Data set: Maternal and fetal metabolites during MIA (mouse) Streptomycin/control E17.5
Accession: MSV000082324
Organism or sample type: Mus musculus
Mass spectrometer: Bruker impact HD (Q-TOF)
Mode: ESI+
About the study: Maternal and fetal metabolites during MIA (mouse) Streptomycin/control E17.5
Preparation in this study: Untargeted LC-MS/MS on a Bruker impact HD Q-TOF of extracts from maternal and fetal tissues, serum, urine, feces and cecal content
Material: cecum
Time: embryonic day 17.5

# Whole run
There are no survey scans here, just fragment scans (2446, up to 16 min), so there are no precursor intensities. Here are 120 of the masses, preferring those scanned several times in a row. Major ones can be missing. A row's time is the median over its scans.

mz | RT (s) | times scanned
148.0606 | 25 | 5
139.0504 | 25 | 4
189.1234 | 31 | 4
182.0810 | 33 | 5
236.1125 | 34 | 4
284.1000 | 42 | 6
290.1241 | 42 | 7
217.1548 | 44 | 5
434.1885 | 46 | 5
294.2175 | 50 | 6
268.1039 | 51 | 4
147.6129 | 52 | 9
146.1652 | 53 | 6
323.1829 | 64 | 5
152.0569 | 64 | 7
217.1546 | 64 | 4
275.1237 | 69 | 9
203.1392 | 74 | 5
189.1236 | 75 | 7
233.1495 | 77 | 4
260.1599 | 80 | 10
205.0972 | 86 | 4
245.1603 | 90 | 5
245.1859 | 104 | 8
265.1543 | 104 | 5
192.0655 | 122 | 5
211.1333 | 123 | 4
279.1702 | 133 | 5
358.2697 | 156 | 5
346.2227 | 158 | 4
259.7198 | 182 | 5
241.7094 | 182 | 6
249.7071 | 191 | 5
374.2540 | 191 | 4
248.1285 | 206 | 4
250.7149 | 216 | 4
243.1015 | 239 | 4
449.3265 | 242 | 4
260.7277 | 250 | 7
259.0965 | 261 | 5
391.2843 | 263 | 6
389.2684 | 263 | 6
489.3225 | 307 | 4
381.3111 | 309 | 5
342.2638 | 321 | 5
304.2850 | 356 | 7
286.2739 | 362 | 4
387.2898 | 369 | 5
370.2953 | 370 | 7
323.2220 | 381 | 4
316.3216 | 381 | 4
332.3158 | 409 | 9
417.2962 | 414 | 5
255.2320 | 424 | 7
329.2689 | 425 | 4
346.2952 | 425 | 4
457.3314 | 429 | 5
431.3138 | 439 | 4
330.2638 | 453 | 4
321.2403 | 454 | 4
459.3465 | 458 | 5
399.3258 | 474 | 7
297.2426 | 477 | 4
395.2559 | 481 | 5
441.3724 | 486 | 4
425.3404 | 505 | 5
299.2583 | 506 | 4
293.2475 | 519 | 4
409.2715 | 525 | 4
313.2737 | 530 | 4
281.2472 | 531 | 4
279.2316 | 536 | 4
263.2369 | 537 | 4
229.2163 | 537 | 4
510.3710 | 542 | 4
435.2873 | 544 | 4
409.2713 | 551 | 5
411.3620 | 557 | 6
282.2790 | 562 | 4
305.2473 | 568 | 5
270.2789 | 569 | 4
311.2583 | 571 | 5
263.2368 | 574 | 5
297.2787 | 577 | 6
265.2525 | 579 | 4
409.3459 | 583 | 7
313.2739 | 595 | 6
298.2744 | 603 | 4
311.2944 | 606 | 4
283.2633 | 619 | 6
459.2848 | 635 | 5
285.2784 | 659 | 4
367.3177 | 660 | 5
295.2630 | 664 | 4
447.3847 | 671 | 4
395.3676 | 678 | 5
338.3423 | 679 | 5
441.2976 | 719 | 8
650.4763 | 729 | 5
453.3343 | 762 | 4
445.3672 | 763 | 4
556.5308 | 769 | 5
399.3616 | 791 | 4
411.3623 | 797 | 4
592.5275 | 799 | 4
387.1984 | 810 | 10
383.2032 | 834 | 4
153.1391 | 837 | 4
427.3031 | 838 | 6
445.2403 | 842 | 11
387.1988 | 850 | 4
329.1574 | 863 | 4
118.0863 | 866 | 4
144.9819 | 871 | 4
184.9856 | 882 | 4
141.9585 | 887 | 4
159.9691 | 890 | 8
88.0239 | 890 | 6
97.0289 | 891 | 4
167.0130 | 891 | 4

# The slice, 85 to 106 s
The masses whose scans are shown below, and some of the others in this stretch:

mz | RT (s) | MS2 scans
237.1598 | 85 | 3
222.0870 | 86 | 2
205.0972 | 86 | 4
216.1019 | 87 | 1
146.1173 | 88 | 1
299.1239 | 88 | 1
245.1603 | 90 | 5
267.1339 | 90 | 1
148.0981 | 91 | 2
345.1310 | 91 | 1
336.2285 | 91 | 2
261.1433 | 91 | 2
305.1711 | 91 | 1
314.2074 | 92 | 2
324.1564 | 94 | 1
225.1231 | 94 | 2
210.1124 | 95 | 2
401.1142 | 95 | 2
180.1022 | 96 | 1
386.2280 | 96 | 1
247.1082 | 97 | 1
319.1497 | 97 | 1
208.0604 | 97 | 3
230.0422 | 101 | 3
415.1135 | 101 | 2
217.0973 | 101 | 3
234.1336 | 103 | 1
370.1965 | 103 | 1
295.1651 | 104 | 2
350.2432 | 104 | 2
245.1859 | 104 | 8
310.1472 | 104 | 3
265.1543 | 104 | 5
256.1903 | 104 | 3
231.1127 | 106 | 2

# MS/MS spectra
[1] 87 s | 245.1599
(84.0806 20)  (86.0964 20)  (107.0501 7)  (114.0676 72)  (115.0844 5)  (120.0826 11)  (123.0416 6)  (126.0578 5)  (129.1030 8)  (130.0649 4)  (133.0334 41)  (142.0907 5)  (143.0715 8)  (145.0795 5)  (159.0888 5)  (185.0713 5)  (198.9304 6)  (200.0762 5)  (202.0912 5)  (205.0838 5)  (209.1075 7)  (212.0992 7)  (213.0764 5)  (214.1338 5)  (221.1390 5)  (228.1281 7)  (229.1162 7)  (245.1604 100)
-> Best ion formula, uncertain: C10H21N4O3+. A better scan would help confirm this.
Peaks: 84.0806: C5H10N+; 86.0964: C5H12N+; 107.0501: C7H7O+; 129.1030: C6H13N2O+; 130.0649: C9H8N+; 245.1604: C10H21N4O3+ (precursor)

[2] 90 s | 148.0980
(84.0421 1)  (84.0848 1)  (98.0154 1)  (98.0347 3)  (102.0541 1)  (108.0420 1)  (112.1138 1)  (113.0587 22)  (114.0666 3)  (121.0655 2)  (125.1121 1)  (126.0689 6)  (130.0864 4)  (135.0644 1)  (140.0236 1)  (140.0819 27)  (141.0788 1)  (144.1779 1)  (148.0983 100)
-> Losses from the precursor: H2O to 130.0864. By mass alone: 130.0864 C6H12NO2+. Formula: undetermined. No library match.

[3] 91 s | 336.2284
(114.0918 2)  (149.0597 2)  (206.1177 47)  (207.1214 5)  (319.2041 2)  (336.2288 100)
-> Likely formula C18H29N3O3 ([M+H]+, ion C18H30N3O3+).
Candidates for C18H29N3O3 [M+H]+, with the chance of each: 0.22 CC(=O)NCCCCNCCCNC(=O)CCc1ccc(O)cc1 (in silico); 0.78 not listed
Peaks: 114.0918: C6H12NO+; 206.1177: C12H16NO2+; 336.2288: C18H30N3O3+ (precursor)

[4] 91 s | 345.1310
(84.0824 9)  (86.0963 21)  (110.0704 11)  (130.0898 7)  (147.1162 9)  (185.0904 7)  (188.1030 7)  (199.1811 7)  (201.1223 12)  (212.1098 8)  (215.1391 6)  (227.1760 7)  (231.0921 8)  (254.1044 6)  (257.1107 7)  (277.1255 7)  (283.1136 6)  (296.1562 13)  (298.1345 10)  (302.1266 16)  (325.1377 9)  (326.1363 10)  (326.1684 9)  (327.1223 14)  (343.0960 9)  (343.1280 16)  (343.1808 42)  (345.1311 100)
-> Losses from the precursor: HNCO to 302.1266. By mass alone: 86.0963 C5H12N+. Often a marker: 86.0963 (leucine or isoleucine immonium); isomers are possible. Formula: undetermined. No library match.

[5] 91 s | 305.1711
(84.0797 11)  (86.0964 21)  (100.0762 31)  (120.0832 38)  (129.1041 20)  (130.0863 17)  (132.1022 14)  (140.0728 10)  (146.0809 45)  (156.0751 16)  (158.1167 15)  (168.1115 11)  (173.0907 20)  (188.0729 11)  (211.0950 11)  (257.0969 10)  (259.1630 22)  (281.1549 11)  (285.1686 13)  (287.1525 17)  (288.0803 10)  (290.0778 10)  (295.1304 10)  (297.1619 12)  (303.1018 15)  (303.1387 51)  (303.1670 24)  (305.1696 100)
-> Best ion formula, uncertain: C13H25N2O6+. This spectrum alone may not be enough to confirm it.

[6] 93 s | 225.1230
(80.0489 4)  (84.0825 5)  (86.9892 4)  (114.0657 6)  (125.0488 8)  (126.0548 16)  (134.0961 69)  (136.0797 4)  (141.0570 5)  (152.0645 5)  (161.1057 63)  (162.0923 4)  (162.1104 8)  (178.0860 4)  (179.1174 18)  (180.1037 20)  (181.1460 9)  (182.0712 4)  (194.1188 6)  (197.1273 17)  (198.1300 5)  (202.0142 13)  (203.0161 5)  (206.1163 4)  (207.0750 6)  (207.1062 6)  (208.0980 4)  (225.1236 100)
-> Ion formula C11H17N2O3+; adduct and structure open. Class: Carboxylic acids and derivatives.
Peaks: 80.0489: C5H6N+; 126.0548: C6H8NO2+ (C5H9NO lost); 134.0961: C9H12N+ (C2H5NO3 lost); 162.0923: C10H12NO+ (CH5NO2 lost); 178.0860: C10H12NO2+ (CH5NO lost); 179.1174: C10H15N2O+ (CH2O2 lost); 225.1236: C11H17N2O3+ (precursor)

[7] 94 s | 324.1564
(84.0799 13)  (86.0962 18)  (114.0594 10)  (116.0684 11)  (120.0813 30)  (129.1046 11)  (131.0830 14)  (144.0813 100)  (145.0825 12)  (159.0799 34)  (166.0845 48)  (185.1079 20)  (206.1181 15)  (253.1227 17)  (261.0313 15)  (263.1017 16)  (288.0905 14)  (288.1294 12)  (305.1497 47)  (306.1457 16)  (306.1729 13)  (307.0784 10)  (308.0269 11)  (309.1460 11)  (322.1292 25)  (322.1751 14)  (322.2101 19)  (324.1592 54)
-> Losses from the precursor: H2O to 306.1457. By mass alone: 144.0813 C10H10N+, 120.0813 C8H10N+, 86.0962 C5H12N+. Often a marker: 120.0813 (phenylalanine immonium), 86.0962 (leucine or isoleucine immonium); isomers are possible. Formula: undetermined. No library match.

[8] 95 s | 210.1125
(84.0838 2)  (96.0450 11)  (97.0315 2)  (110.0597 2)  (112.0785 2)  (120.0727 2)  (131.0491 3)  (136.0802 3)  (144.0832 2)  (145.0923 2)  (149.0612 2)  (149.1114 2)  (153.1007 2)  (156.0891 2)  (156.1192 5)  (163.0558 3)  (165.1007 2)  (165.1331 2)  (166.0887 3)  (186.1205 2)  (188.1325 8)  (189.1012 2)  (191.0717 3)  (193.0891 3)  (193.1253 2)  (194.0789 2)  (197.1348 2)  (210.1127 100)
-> Likely formula C11H15NO3 ([M+H]+, ion C11H16NO3+).

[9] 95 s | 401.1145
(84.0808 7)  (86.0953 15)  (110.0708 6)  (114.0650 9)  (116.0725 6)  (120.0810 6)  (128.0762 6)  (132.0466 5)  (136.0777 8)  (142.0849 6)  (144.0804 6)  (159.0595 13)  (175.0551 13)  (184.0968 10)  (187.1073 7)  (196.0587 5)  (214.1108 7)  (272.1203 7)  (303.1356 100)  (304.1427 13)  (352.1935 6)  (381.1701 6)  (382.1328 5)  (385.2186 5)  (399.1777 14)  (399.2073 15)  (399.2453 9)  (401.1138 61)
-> Best ion formula, uncertain: C13H26N2O8PS+.

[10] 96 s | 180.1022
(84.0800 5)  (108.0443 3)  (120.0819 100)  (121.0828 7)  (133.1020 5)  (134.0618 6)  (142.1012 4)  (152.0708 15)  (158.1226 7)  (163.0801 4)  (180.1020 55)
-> Ion formula C10H14NO2+; adduct and structure open. A better scan would help confirm this.

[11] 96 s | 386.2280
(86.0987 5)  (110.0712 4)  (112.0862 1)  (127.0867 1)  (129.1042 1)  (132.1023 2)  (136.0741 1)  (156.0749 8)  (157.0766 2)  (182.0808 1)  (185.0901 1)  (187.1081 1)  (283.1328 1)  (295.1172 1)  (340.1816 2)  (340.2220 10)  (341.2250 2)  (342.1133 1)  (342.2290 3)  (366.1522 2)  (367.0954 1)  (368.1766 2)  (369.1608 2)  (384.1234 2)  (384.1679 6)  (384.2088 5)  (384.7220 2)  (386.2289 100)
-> Losses from the precursor: CH2O2 to 340.2220. By mass alone: 132.1023 C6H14NO2+, 127.0867 C6H11N2O+, 110.0712 C5H8N3+. Often a marker: 110.0712 (histidine immonium); isomers are possible. Formula: undetermined. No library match.

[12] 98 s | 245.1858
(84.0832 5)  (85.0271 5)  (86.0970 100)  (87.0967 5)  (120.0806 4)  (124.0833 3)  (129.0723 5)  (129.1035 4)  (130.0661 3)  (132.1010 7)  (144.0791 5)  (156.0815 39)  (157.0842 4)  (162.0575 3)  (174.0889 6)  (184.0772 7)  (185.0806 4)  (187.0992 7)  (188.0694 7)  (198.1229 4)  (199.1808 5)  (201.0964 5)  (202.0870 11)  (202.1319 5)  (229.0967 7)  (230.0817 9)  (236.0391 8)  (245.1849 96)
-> [M+H]+ of C12H24N2O3; probably H-Ile-Leu-OH, CCC(C)C(N)C(=O)NC(CC(C)C)C(=O)O or a near isomer. A better scan would help confirm this.
Peaks: 86.0970: C5H12N+; 120.0806: C8H10N+; 132.1010: C6H14NO2+; 199.1808: C11H23N2O+ (CH2O2 lost); 245.1849: C12H25N2O3+ (precursor)

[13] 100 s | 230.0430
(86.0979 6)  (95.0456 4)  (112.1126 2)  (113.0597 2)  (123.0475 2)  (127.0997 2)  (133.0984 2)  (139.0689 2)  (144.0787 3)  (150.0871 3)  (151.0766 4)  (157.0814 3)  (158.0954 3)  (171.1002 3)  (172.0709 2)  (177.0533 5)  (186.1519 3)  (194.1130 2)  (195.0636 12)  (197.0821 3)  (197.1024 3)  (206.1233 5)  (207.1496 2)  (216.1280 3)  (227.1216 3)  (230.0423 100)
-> Best ion formula, uncertain: C10H9NNaO4+. This ion alone may not settle the call.

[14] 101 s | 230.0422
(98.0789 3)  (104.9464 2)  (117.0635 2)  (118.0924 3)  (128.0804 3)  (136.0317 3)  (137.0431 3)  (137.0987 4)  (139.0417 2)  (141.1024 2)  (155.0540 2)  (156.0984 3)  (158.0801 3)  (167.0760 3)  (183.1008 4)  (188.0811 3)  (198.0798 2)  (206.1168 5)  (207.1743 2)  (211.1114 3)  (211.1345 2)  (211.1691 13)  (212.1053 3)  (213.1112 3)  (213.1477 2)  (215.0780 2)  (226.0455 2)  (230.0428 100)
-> Ion formula C10H9NNaO4+; adduct and structure open. This ion alone may not settle the call.

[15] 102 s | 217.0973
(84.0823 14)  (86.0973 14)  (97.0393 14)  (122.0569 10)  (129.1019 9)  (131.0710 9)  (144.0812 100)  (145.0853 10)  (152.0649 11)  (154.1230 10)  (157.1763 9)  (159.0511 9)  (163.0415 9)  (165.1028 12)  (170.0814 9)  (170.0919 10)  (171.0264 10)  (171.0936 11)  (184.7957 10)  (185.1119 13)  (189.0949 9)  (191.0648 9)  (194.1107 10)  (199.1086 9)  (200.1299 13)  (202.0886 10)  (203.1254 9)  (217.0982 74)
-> Likely formula C12H12N2O2 ([M+H]+, ion C12H13N2O2+).

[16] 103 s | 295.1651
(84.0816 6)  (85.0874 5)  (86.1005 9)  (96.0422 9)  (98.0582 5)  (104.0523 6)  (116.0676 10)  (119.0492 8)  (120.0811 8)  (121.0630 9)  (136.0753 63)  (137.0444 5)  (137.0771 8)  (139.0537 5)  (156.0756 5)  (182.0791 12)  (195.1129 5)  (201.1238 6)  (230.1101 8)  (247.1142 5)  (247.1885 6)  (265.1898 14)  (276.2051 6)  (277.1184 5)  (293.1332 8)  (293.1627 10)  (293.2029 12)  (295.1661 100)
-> Likely formula C15H22N2O4 ([M+H]+, ion C15H23N2O4+).

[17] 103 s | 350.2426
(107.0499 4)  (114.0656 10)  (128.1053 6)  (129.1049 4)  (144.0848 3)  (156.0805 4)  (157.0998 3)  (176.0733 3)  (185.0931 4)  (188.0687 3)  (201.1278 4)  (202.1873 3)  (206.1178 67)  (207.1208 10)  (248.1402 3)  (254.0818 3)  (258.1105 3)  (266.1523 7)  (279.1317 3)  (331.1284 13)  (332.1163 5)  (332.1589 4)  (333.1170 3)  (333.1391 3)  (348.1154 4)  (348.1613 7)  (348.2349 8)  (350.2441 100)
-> By mass alone: 114.0656 C4H8N3O+. Formula: undetermined. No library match.

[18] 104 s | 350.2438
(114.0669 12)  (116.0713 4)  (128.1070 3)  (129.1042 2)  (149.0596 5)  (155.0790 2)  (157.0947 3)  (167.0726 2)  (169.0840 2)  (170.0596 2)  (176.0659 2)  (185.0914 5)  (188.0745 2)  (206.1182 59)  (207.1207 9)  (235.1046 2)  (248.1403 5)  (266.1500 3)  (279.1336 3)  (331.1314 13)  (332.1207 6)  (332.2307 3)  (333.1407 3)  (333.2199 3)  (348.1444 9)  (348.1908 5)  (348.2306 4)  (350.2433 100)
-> Best ion formula, uncertain: C19H32N3O3+.
Peaks: 114.0669: C4H8N3O+; 128.1070: C7H14NO+; 149.0596: C9H9O2+; 185.0914: C8H13N2O3+; 206.1182: C12H16NO2+; 248.1403: C13H18N3O2+; 266.1500: C13H20N3O3+ (C6H12 lost); 350.2433: C19H32N3O3+ (precursor)

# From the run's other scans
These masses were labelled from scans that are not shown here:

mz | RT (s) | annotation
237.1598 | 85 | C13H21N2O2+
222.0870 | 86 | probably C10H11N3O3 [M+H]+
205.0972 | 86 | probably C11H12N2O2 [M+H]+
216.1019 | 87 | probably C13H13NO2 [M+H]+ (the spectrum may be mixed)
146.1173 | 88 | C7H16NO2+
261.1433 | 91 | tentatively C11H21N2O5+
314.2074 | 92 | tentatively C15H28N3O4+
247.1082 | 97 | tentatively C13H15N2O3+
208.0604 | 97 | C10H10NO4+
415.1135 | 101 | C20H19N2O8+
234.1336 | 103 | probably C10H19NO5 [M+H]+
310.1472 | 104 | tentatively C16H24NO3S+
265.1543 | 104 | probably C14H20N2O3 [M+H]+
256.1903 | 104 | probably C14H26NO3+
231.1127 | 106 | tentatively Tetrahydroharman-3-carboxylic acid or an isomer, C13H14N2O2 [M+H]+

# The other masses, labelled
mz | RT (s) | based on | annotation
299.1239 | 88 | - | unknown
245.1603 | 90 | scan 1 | tentatively C10H21N4O3+
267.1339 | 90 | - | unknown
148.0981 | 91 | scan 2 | unknown
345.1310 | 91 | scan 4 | unknown
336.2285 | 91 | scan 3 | probably C18H29N3O3 [M+H]+
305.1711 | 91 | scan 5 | tentatively C13H25N2O6+
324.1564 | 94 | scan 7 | unknown
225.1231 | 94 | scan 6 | C11H17N2O3+
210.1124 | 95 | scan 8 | probably C11H15NO3 [M+H]+
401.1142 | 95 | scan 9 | tentatively C13H26N2O8PS+
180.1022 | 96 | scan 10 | probably C10H14NO2+
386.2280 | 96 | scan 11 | unknown
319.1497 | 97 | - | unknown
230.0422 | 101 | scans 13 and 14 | tentatively C10H9NNaO4+
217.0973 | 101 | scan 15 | probably C12H12N2O2 [M+H]+
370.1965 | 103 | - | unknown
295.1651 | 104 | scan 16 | probably C15H22N2O4 [M+H]+
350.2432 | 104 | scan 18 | tentatively C19H32N3O3+
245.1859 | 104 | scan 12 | likely H-Ile-Leu-OH or an isomer, C12H24N2O3 [M+H]+